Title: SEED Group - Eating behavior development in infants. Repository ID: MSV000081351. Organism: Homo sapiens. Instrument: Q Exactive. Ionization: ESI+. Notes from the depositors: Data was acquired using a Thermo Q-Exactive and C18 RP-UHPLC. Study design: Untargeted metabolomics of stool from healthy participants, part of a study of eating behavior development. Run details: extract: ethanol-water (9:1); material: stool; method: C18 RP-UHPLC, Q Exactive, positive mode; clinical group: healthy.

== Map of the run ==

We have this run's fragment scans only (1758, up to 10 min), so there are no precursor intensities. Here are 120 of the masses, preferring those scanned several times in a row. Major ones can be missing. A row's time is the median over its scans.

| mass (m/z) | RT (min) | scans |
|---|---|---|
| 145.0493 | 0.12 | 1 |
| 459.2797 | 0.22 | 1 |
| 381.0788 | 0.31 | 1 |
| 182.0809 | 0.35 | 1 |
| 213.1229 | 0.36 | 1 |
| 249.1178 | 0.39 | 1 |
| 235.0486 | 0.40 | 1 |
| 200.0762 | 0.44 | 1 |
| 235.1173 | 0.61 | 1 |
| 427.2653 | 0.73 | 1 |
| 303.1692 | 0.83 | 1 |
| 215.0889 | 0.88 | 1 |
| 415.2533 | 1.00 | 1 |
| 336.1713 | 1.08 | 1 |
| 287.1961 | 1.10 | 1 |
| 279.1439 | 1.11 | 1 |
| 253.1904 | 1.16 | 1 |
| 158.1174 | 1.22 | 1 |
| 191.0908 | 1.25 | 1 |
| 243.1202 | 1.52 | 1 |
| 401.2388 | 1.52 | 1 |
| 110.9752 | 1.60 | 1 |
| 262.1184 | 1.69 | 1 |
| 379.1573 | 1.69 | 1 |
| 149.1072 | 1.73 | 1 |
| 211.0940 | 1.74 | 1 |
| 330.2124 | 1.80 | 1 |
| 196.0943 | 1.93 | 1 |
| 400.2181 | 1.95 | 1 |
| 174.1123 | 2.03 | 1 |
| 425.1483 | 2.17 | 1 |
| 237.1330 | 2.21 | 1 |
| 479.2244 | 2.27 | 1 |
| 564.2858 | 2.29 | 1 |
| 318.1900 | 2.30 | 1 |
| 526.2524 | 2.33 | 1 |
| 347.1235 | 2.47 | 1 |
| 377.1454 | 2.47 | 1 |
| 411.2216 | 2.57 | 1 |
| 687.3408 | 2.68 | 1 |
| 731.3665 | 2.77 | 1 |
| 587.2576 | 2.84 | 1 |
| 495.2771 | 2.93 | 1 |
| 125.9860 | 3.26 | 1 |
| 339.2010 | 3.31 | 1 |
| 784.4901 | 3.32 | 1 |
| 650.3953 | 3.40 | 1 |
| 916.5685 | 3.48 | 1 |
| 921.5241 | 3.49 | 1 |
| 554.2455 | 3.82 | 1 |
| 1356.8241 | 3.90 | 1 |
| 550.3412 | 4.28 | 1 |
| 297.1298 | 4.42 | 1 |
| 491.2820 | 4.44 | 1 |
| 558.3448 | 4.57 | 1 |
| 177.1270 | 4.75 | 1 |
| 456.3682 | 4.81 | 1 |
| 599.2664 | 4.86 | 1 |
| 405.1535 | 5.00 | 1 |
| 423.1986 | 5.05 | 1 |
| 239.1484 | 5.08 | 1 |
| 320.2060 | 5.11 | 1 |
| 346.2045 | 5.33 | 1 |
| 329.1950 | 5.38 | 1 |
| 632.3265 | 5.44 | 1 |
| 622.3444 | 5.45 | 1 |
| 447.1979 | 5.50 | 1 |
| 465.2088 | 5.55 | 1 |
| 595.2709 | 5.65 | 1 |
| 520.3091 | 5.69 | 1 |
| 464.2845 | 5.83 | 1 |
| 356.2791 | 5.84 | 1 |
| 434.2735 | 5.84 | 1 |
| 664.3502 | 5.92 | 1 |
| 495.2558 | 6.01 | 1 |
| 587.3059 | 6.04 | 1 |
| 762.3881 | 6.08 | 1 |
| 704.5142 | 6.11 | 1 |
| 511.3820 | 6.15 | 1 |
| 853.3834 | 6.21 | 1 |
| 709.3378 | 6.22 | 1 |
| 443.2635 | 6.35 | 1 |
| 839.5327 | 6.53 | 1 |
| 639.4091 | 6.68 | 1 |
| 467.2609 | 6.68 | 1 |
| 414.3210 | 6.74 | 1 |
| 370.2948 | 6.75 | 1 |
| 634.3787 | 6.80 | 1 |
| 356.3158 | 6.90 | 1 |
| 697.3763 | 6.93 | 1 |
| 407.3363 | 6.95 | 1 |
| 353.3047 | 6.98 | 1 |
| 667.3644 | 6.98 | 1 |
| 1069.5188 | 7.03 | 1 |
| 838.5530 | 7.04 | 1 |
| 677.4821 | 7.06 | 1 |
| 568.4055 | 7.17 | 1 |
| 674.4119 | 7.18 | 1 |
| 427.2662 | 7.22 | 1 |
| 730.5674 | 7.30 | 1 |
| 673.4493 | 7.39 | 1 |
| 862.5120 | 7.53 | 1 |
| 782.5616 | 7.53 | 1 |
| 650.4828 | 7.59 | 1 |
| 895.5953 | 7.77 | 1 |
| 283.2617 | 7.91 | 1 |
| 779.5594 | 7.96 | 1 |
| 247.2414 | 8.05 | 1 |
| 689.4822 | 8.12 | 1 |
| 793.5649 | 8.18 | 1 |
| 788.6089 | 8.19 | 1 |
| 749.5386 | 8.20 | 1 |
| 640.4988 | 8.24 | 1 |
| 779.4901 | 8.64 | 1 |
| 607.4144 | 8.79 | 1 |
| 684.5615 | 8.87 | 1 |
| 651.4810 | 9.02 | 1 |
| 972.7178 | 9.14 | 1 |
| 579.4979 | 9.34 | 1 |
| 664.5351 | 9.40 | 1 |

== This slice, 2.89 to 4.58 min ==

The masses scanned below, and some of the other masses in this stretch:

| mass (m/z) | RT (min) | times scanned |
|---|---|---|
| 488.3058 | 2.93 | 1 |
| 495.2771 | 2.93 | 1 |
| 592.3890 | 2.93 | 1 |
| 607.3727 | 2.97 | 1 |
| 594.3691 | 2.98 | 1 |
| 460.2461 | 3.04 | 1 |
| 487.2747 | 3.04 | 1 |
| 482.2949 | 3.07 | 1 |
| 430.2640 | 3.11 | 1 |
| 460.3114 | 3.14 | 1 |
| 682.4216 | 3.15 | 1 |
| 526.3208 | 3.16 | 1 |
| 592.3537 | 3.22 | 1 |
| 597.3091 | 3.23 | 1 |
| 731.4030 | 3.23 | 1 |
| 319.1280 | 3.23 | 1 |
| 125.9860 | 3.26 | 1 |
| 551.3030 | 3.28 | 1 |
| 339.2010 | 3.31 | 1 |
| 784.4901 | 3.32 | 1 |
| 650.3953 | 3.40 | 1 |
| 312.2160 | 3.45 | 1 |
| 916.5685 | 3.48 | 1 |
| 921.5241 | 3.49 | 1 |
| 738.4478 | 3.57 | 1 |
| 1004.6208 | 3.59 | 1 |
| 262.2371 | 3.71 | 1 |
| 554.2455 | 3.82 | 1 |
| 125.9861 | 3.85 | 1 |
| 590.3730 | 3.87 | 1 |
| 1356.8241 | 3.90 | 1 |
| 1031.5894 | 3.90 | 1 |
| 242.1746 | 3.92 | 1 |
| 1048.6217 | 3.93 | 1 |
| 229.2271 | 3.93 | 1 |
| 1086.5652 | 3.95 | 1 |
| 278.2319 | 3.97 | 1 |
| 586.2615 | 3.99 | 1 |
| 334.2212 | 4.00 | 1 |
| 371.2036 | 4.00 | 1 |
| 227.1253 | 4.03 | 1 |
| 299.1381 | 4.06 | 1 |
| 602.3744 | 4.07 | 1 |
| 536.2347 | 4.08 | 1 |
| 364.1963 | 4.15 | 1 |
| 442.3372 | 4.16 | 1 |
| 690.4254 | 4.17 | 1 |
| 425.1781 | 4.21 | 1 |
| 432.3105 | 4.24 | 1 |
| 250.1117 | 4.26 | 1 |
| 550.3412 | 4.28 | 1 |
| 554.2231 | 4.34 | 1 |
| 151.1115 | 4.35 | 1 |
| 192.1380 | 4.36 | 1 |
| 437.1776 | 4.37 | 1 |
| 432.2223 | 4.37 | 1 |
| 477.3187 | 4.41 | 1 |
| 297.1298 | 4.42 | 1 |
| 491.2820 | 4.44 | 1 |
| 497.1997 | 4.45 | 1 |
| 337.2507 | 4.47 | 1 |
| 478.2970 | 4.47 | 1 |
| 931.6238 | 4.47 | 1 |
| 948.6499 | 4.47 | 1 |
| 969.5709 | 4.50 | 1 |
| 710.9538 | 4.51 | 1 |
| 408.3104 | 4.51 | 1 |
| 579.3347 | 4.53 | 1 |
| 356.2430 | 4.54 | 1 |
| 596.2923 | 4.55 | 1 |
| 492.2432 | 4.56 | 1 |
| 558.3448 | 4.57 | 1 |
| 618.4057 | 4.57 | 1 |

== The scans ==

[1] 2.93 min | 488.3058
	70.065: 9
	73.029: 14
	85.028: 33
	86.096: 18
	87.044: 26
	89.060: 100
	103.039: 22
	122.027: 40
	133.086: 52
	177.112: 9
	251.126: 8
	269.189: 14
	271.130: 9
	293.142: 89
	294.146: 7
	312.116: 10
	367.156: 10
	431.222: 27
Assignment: Likely formula C21H42O11 ([M+NH4]+, ion C21H46NO11+). This scan alone may not settle the call.
Peak formulas, by exact mass: 177.112 = C8H17O4+; 103.039 = C4H7O3+; 89.060 = C4H9O2+; 87.044 = C4H7O2+; 85.028 = C4H5O2+; 73.029 = C3H5O2+

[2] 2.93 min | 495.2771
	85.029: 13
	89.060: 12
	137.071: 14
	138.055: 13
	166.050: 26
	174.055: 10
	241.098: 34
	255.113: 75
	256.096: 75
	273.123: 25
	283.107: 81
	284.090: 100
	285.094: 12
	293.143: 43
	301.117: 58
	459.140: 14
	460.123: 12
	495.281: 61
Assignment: Fragments with one fitting formula: 138.055 C7H8NO2+, 137.071 C7H9N2O+, 89.060 C4H9O2+, 85.029 C4H5O2+. No formula scored well. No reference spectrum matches.

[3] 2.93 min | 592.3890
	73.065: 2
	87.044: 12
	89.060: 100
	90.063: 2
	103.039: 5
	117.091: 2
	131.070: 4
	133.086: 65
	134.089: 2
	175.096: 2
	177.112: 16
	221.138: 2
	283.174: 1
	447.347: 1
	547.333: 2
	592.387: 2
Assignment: Likely formula C26H54O13 ([M+NH4]+, ion C26H58NO13+). Class: Organooxygen compounds.
Structure candidates for C26H54O13 [M+NH4]+, most likely first: CCOCCOCCOCCOCCOCCOCCOCCOCCOCCOCCOCCOCCO (0.43); OCCOCCOCCOCCOCCOCCCCOCCOCCOCCOCCOCCOCCO (0.05); not listed (0.52)
Peak formulas, by exact mass: 592.387 = C26H58NO13+ (precursor); 177.112 = C8H17O4+; 103.039 = C4H7O3+; 89.060 = C4H9O2+; 87.044 = C4H7O2+

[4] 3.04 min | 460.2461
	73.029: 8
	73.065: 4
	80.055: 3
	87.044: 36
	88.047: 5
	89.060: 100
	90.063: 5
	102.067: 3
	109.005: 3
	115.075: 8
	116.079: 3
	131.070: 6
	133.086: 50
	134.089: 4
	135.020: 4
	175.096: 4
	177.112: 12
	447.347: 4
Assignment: Fragments with one fitting formula: 131.070 C6H11O3+, 115.075 C6H11O2+, 89.060 C4H9O2+, 87.044 C4H7O2+, 73.029 C3H5O2+. No formula scored well. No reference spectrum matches.

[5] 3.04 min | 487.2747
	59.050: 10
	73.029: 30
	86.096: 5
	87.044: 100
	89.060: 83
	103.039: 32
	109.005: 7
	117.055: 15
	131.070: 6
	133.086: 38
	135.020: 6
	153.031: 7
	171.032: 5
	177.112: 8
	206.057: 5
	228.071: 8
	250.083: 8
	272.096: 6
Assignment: Likely formula C21H42O12 ([M+H]+, ion C21H43O12+).
Structure candidates for C21H42O12 [M+H]+, most likely first: COC(=O)COCCOCCOCCOCCOCCOCCOCCOCCOCCO (0.32); O=C(O)CCOCCOCCOCCOCCOCCOCCOCCOCCOCCO (0.11); not listed (0.57)
Peak formulas, by exact mass: 177.112 = C8H17O4+; 131.070 = C6H11O3+; 117.055 = C5H9O3+; 103.039 = C4H7O3+; 89.060 = C4H9O2+; 87.044 = C4H7O2+; 73.029 = C3H5O2+; 59.050 = C3H7O+

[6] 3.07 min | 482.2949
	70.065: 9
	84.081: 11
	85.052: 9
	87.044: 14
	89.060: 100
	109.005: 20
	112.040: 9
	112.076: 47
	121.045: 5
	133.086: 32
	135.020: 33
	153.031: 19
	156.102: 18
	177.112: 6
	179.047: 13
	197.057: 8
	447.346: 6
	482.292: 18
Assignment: Fragments with one fitting formula: 156.102 C8H14NO2+, 112.076 C6H10NO+, 89.060 C4H9O2+, 87.044 C4H7O2+, 84.081 C5H10N+, 70.065 C4H8N+. No formula scored well. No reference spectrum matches.

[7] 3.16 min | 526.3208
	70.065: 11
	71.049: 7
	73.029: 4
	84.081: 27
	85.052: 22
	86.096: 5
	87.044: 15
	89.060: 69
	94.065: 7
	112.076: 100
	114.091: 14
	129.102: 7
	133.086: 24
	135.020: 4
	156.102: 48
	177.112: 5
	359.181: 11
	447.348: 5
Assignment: Tentative formulas, best first: C24H48NO11+, score 0.73. If C24H48NO11+: peaks explained: 177.112 C8H17O4+, 156.102 C8H14NO2+, 89.060 C4H9O2+, 87.044 C4H7O2+, 73.029 C3H5O2+, 71.049 C4H7O+. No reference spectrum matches.

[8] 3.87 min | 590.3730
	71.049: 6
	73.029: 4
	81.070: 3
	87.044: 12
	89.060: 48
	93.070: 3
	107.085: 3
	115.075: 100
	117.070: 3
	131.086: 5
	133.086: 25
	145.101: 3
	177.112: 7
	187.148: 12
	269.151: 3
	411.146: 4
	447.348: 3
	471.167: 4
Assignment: Likely formula C26H52O13 ([M+NH4]+, ion C26H56NO13+).
Structure candidates for C26H52O13 [M+NH4]+, most likely first: CCCC(=O)OCCOCCOCCOCCOCCOCCOCCOCCOCCOCCOCCO (0.34); C=COCCOCCOCCOCCOCCOCCOCCOCCOCCOCCOCCOCCO (0.09); CC(C)C(=O)OCCOCCOCCOCCOCCOCCOCCOCCOCCOCCOCCO (in silico) (0.04); not listed (0.53)
Peak formulas, by exact mass: 187.148 = C14H19+; 177.112 = C8H17O4+; 131.086 = C10H11+; 115.075 = C6H11O2+; 89.060 = C4H9O2+; 87.044 = C4H7O2+; 73.029 = C3H5O2+; 71.049 = C4H7O+

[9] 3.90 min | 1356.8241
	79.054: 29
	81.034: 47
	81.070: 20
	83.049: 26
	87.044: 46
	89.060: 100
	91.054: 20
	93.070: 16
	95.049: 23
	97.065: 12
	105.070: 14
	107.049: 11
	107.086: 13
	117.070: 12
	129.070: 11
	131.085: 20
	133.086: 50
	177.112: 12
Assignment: Fragments with one fitting formula: 131.085 C10H11+, 129.070 C10H9+, 117.070 C9H9+, 107.086 C8H11+, 107.049 C7H7O+, 105.070 C8H9+, 97.065 C6H9O+, 95.049 C6H7O+, 93.070 C7H9+, 91.054 C7H7+, 89.060 C4H9O2+, 87.044 C4H7O2+, 83.049 C5H7O+, 81.070 C6H9+, 81.034 C5H5O+, 79.054 C6H7+. No formula scored well. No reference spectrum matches.

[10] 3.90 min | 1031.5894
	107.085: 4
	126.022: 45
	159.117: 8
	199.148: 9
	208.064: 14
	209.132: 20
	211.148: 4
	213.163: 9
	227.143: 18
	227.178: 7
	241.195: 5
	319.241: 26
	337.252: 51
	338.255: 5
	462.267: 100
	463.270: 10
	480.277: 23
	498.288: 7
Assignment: Composition C52H91N2O14S2+; not identified further. Class: Steroids and steroid derivatives.
Peak formulas, by exact mass: 498.288 = C26H44NO6S+; 480.277 = C26H42NO5S+; 462.267 = C26H40NO4S+; 241.195 = C18H25+; 227.143 = C16H19O+; 213.163 = C16H21+; 211.148 = C16H19+; 208.064 = C7H14NO4S+; 199.148 = C15H19+; 159.117 = C12H15+; 126.022 = C2H8NO3S+; 107.085 = C8H11+

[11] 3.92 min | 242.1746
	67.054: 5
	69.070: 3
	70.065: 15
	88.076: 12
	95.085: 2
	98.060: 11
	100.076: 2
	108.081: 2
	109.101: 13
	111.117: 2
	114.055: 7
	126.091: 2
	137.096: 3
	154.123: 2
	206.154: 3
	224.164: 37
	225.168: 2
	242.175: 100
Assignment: Composition C13H24NO3+; not identified further.
Peak formulas, by exact mass: 242.175 = C13H24NO3+ (precursor); 224.164 = C13H22NO2+ (loss of H2O); 206.154 = C13H20NO+ (loss of 2 H2O); 154.123 = C9H16NO+ (loss of C4H8O2); 137.096 = C9H13O+ (loss of C4H11NO2); 126.091 = C7H12NO+ (loss of C6H12O2); 114.055 = C5H8NO2+ (loss of C8H16O); 111.117 = C8H15+ (loss of C5H9NO3); 109.101 = C8H13+ (loss of C5H11NO3); 108.081 = C7H10N+ (loss of C6H14O3); 100.076 = C5H10NO+ (loss of C8H14O2); 98.060 = C5H8NO+ (loss of C8H16O2); 95.085 = C7H11+ (loss of C6H13NO3); 88.076 = C4H10NO+ (loss of C9H14O2); 70.065 = C4H8N+ (loss of C9H16O3); 69.070 = C5H9+ (loss of C8H15NO3); 67.054 = C5H7+ (loss of C8H17NO3)

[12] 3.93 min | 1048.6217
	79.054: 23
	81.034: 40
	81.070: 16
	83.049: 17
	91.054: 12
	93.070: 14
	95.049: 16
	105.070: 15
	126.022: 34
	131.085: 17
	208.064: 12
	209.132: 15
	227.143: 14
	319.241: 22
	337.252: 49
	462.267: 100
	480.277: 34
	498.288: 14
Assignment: Fragments with one fitting formula: 131.085 C10H11+, 105.070 C8H9+, 95.049 C6H7O+, 93.070 C7H9+, 91.054 C7H7+, 83.049 C5H7O+, 81.070 C6H9+, 81.034 C5H5O+, 79.054 C6H7+. No formula scored well. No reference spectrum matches.

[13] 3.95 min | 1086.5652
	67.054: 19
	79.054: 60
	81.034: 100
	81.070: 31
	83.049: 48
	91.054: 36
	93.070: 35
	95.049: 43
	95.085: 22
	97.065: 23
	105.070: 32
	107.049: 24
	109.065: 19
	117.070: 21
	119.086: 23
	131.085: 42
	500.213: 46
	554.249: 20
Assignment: Fragments with one fitting formula: 131.085 C10H11+, 119.086 C9H11+, 117.070 C9H9+, 109.065 C7H9O+, 107.049 C7H7O+, 105.070 C8H9+, 97.065 C6H9O+, 95.085 C7H11+, 95.049 C6H7O+, 93.070 C7H9+, 91.054 C7H7+, 83.049 C5H7O+, 81.070 C6H9+, 81.034 C5H5O+, 79.054 C6H7+, 67.054 C5H7+. No formula scored well. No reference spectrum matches.

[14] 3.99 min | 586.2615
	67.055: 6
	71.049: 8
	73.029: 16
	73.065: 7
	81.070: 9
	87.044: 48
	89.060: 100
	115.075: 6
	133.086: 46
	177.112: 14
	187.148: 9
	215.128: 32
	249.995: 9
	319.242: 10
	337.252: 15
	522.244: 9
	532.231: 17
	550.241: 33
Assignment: Neutral losses: 2 H2O to 550.241, 3 H2O to 532.231. Fragments with one fitting formula: 115.075 C6H11O2+, 89.060 C4H9O2+, 87.044 C4H7O2+, 81.070 C6H9+, 73.065 C4H9O+, 73.029 C3H5O2+, 71.049 C4H7O+, 67.055 C5H7+. Tentative formulas, best first: C24H45NO13P+, score 0.29; C29H41NNaO10+, score 0.12. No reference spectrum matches.

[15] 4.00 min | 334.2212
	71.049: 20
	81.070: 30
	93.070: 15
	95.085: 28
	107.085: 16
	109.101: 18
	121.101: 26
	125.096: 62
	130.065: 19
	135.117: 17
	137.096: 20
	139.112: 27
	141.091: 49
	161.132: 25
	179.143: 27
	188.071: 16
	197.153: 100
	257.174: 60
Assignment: Likely formula C16H28O6 ([M+NH4]+, ion C16H32NO6+).
Peak formulas, by exact mass: 257.174 = C14H25O4+ (loss of C2H7NO2); 197.153 = C12H21O2+ (loss of C4H11NO4); 179.143 = C12H19O+; 161.132 = C12H17+; 141.091 = C8H13O2+ (loss of C8H19NO4); 139.112 = C9H15O+ (loss of C7H17NO5); 137.096 = C9H13O+; 135.117 = C10H15+; 125.096 = C8H13O+; 121.101 = C9H13+; 109.101 = C8H13+; 107.085 = C8H11+; 95.085 = C7H11+; 93.070 = C7H9+; 81.070 = C6H9+; 71.049 = C4H7O+

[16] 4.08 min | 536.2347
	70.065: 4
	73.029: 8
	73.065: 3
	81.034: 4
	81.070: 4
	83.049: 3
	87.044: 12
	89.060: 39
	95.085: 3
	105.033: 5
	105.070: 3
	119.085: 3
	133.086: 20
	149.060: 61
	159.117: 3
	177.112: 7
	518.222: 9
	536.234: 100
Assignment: Tentative formulas, best first: C23H38NO13+, score 0.70. If C23H38NO13+: assigned ions: 518.222 C23H36NO12+, 177.112 C8H17O4+, 159.117 C12H15+, 149.060 C9H9O2+, 119.085 C9H11+, 105.070 C8H9+, 105.033 C7H5O+, 95.085 C7H11+, 89.060 C4H9O2+, 87.044 C4H7O2+, 83.049 C5H7O+, 81.070 C6H9+, 81.034 C5H5O+, 73.065 C4H9O+, 73.029 C3H5O2+, 70.065 C4H8N+. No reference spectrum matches.

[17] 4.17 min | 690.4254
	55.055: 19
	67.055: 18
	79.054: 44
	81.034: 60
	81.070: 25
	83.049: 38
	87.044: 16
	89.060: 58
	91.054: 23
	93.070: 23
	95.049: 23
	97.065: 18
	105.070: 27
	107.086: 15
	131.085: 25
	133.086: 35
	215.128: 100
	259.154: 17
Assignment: Fragments with one fitting formula: 131.085 C10H11+, 107.086 C8H11+, 105.070 C8H9+, 97.065 C6H9O+, 95.049 C6H7O+, 93.070 C7H9+, 91.054 C7H7+, 89.060 C4H9O2+, 87.044 C4H7O2+, 83.049 C5H7O+, 81.070 C6H9+, 81.034 C5H5O+, 79.054 C6H7+, 67.055 C5H7+, 55.055 C4H7+. Tentative formulas, best first: C31H64NO15+, score 0.37. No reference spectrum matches.

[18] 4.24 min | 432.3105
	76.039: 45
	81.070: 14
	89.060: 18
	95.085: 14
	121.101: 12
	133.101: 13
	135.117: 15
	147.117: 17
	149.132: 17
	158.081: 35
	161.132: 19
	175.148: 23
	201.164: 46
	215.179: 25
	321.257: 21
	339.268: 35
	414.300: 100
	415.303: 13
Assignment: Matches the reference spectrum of Glycoursodeoxycholic acid. Formula C26H43NO5, ion [M+H-H2O]+, structure CC(CCC(=O)NCC(=O)O)C1CCC2C3C(O)CC4CC(O)CCC4(C)C3CCC12C.
Peak formulas, by exact mass: 414.300 = C26H40NO3+ (loss of H2O); 339.268 = C24H35O+ (loss of C2H7NO3); 321.257 = C24H33+; 215.179 = C16H23+; 201.164 = C15H21+; 175.148 = C13H19+; 161.132 = C12H17+; 158.081 = C7H12NO3+ (*C(C)CCC(=O)NCC(=O)O); 149.132 = C11H17+; 147.117 = C11H15+; 135.117 = C10H15+; 121.101 = C9H13+; 95.085 = C7H11+; 81.070 = C6H9+; 76.039 = C2H6NO2+

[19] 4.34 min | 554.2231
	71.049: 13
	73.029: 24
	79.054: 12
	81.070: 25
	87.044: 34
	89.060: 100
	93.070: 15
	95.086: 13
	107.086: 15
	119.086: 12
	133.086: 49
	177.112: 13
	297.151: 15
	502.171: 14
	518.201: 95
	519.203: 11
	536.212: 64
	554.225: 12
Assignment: Ion formula probably C26H36NO12+.
Peak formulas, by exact mass: 554.225 = C26H36NO12+ (precursor); 536.212 = C26H34NO11+ (loss of H2O); 518.201 = C26H32NO10+ (loss of 2 H2O); 502.171 = C25H28NO10+; 297.151 = C22H19N+•; 177.112 = C8H17O4+; 119.086 = C9H11+; 107.086 = C8H11+; 95.086 = C7H11+; 93.070 = C7H9+; 89.060 = C4H9O2+; 87.044 = C4H7O2+; 81.070 = C6H9+; 79.054 = C6H7+; 73.029 = C3H5O2+; 71.049 = C4H7O+

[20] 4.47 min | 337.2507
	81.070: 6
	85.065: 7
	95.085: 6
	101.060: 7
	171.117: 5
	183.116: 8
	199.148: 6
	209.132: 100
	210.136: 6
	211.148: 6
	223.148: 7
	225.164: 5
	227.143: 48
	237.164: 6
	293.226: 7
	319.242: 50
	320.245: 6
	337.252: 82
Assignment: Ion formula probably C24H33O+. May be an in-source fragment.
Peak formulas, by exact mass: 337.252 = C24H33O+ (precursor); 319.242 = C24H31+ (loss of H2O); 293.226 = C22H29+ (loss of C2H4O); 237.164 = C18H21+ (loss of C6H12O); 227.143 = C16H19O+ (loss of C8H14); 225.164 = C17H21+ (loss of C7H12O); 223.148 = C17H19+ (loss of C7H14O); 211.148 = C16H19+ (loss of C8H14O); 209.132 = C16H17+ (loss of C8H16O); 199.148 = C15H19+ (loss of C9H14O); 183.116 = C14H15+ (loss of C10H18O); 171.117 = C13H15+ (loss of C11H18O); 95.085 = C7H11+; 85.065 = C5H9O+; 81.070 = C6H9+

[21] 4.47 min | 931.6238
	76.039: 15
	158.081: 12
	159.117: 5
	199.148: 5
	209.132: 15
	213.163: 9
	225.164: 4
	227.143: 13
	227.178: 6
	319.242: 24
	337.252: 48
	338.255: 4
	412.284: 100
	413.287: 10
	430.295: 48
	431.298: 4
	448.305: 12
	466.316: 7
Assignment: Composition C52H87N2O12+; not identified further. Class: Steroids and steroid derivatives.
Peak formulas, by exact mass: 466.316 = C26H44NO6+; 448.305 = C26H42NO5+; 430.295 = C26H40NO4+; 412.284 = C26H38NO3+; 337.252 = C24H33O+; 319.242 = C24H31+; 227.178 = C17H23+; 227.143 = C16H19O+; 225.164 = C17H21+; 213.163 = C16H21+; 209.132 = C16H17+; 199.148 = C15H19+; 159.117 = C12H15+; 158.081 = C7H12NO3+; 76.039 = C2H6NO2+

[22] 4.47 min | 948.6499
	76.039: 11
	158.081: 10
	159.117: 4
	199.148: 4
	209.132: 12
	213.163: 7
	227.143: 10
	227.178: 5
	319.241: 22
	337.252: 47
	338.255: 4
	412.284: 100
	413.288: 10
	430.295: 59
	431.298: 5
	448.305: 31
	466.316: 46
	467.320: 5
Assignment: [2M+NH4]+ of C26H43NO6; probably glycocholic acid, CC(CCC(=O)NCC(=O)O)C1CCC2C3C(O)CC4CC(O)CCC4(C)C3CC(O)C12C or a near isomer. Class: Steroids and steroid derivatives. This ion alone may not settle the call.
Peak formulas, by exact mass: 466.316 = C26H44NO6+; 448.305 = C26H42NO5+; 430.295 = C26H40NO4+; 412.284 = C26H38NO3+; 337.252 = C24H33O+; 319.241 = C24H31+; 227.178 = C17H23+; 227.143 = C16H19O+; 213.163 = C16H21+; 209.132 = C16H17+; 199.148 = C15H19+; 158.081 = C7H12NO3+; 76.039 = C2H6NO2+

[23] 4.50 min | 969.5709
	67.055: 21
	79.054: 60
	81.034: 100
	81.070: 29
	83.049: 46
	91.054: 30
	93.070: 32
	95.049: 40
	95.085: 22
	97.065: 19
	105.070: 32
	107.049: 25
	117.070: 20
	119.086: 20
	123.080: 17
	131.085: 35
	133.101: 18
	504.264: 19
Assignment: Fragments with one fitting formula: 131.085 C10H11+, 123.080 C8H11O+, 119.086 C9H11+, 117.070 C9H9+, 107.049 C7H7O+, 105.070 C8H9+, 97.065 C6H9O+, 95.085 C7H11+, 95.049 C6H7O+, 93.070 C7H9+, 91.054 C7H7+, 83.049 C5H7O+, 81.070 C6H9+, 81.034 C5H5O+, 79.054 C6H7+, 67.055 C5H7+. No formula scored well. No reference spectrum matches.

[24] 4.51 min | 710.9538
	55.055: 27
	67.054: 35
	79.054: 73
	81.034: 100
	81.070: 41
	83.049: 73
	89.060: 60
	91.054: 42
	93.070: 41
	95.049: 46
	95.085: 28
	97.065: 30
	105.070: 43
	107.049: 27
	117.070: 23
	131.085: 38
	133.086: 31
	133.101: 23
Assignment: Fragments with one fitting formula: 131.085 C10H11+, 117.070 C9H9+, 107.049 C7H7O+, 105.070 C8H9+, 97.065 C6H9O+, 95.085 C7H11+, 95.049 C6H7O+, 93.070 C7H9+, 91.054 C7H7+, 89.060 C4H9O2+, 83.049 C5H7O+, 81.070 C6H9+, 81.034 C5H5O+, 79.054 C6H7+, 67.054 C5H7+, 55.055 C4H7+. No formula scored well. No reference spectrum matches.

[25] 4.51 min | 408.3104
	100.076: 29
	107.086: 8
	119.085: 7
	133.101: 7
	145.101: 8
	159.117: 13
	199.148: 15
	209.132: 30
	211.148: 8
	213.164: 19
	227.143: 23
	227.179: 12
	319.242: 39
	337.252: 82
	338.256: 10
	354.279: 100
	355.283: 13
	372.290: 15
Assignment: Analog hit: glycocholic acid | CC(CCC(=O)NCC(=O)O)C1CCC2C3C(O)CC4CC(O)CCC4(C)C3CC(O)C12C | [M+H]+ | delta -58.0055 | -C2H2O2. 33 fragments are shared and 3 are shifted. So [M+H]+ of C24H41NO4. The scaffold is a hypothesis.
Peak formulas, by exact mass: 372.290 = C24H38NO2+ (loss of 2 H2O); 354.279 = C24H36NO+ (loss of 3 H2O); 337.252 = C24H33O+; 319.242 = C24H31+; 213.164 = C16H21+; 211.148 = C16H19+; 209.132 = C16H17+; 199.148 = C15H19+; 159.117 = C12H15+; 145.101 = C11H13+; 119.085 = C9H11+; 107.086 = C8H11+; 100.076 = C5H10NO+

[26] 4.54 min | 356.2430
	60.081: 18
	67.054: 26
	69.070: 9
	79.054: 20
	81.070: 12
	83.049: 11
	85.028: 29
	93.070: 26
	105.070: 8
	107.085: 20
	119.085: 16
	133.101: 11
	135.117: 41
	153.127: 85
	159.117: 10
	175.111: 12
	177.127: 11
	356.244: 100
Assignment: Likely formula C19H33NO5 ([M+H]+, ion C19H34NO5+).
Peak formulas, by exact mass: 356.244 = C19H34NO5+ (precursor); 177.127 = C12H17O+ (loss of C7H17NO4); 175.111 = C12H15O+; 159.117 = C12H15+; 153.127 = C10H17O+; 135.117 = C10H15+; 119.085 = C9H11+; 107.085 = C8H11+; 105.070 = C8H9+; 93.070 = C7H9+; 85.028 = C4H5O2+; 83.049 = C5H7O+; 81.070 = C6H9+; 79.054 = C6H7+; 69.070 = C5H9+; 67.054 = C5H7+; 60.081 = C3H10N+

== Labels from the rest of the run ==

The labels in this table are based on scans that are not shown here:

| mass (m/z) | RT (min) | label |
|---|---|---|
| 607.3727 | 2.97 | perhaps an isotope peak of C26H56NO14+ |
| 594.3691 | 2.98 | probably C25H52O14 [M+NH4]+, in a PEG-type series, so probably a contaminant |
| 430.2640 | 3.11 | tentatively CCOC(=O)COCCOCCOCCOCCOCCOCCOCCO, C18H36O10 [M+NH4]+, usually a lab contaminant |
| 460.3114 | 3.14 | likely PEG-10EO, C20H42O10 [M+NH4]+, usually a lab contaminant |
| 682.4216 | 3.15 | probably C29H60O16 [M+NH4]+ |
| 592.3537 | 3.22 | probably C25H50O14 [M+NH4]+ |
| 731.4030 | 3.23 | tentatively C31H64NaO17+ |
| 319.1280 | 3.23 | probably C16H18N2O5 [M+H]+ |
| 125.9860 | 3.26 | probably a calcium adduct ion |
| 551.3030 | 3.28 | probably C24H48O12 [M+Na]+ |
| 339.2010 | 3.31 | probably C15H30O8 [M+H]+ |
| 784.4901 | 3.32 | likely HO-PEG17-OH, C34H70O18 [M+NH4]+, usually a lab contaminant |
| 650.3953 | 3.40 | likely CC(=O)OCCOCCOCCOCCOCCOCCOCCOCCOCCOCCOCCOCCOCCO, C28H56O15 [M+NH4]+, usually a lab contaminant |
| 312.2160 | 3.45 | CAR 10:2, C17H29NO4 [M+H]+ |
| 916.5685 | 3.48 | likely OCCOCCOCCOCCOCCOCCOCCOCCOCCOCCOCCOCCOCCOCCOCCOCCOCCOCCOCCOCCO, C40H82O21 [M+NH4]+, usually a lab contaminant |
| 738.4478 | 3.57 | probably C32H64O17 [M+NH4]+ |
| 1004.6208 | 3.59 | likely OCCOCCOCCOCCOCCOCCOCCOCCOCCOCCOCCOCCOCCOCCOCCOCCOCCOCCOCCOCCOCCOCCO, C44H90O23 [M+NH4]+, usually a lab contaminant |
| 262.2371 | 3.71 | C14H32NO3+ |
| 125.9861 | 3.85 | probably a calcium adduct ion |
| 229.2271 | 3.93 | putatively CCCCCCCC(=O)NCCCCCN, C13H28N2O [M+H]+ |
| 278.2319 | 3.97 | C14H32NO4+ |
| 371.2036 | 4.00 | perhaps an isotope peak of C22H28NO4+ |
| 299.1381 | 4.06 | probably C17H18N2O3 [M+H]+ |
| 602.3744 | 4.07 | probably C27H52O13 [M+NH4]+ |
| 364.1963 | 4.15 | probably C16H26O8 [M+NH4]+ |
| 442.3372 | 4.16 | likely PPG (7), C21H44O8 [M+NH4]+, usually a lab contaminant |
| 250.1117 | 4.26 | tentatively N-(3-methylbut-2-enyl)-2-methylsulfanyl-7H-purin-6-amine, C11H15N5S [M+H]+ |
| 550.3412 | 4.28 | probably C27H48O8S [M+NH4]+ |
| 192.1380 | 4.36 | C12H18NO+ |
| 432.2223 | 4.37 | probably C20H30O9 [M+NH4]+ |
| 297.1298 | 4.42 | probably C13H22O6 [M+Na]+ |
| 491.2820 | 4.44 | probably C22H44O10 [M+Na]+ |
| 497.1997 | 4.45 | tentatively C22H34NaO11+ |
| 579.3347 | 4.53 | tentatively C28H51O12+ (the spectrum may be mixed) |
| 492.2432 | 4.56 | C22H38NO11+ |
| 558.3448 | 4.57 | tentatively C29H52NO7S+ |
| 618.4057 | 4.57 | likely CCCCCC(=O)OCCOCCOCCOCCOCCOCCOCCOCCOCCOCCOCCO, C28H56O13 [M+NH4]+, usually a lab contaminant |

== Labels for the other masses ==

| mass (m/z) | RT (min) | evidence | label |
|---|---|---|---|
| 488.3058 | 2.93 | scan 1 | probably C21H42O11 [M+NH4]+ |
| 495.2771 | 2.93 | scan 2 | not assigned |
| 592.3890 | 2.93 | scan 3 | probably C26H54O13 [M+NH4]+, in a PEG-type series, so probably a contaminant |
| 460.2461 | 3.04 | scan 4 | not assigned |
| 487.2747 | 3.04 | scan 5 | probably C21H42O12 [M+H]+ |
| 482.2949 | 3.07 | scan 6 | not assigned |
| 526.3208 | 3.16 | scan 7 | not assigned |
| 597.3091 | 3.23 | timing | probably [M+Na]+ of the molecule that gives 592.3537 (C25H50O14) |
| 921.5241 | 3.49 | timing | probably [M+Na]+ of the molecule that gives 916.5685 (C40H82O21), usually a lab contaminant |
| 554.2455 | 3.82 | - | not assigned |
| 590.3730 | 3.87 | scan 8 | probably C26H52O13 [M+NH4]+ |
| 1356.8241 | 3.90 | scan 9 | not assigned |
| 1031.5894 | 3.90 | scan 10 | C52H91N2O14S2+ |
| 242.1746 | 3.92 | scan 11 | C13H24NO3+ |
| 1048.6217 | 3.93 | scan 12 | not assigned |
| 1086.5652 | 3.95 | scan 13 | not assigned |
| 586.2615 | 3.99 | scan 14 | not assigned |
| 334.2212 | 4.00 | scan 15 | probably C16H28O6 [M+NH4]+ |
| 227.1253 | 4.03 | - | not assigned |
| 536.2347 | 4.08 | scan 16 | not assigned |
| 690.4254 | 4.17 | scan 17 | not assigned |
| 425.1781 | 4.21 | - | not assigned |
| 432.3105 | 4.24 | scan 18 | putatively Glycoursodeoxycholic acid, C26H43NO5 [M+H-H2O]+ |
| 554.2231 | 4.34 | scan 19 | tentatively C26H36NO12+ |
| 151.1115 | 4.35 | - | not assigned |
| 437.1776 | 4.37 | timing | probably [M+Na]+ of the molecule that gives 432.2223 (C20H30O9) |
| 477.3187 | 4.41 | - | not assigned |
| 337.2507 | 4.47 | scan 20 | tentatively C24H33O+ |
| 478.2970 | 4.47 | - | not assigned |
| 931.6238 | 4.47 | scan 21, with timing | probably [2M+H]+ of the molecule that gives 948.6499 (likely glycocholic acid or an isomer) |
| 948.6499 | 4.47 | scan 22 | likely glycocholic acid or an isomer, C26H43NO6 [2M+NH4]+ |
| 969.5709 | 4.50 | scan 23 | not assigned |
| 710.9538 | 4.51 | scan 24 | not assigned |
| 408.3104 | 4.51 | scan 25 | probably C24H41NO4 [M+H]+ |
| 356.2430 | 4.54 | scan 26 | probably C19H33NO5 [M+H]+ |
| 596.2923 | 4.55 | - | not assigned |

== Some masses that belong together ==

- At 3.22 min, 2 masses probably come from one molecule, C25H50O14: 592.3537 [M+NH4]+ and 597.3091 [M+Na]+.
- At 3.48 min, 2 masses probably come from one molecule, likely OCCOCCOCCOCCOCCOCCOCCOCCOCCOCCOCCOCCOCCOCCOCCOCCOCCOCCOCCOCCO (C40H82O21), usually a lab contaminant: 916.5685 [M+NH4]+ and 921.5241 [M+Na]+.
- At 4.37 min, 2 masses probably come from one molecule, C20H30O9: 432.2223 [M+NH4]+ and 437.1776 [M+Na]+.
- At 4.47 min, 2 masses probably come from one molecule, likely glycocholic acid or an isomer (C26H43NO6): 948.6499 [2M+NH4]+ and 931.6238 [2M+H]+.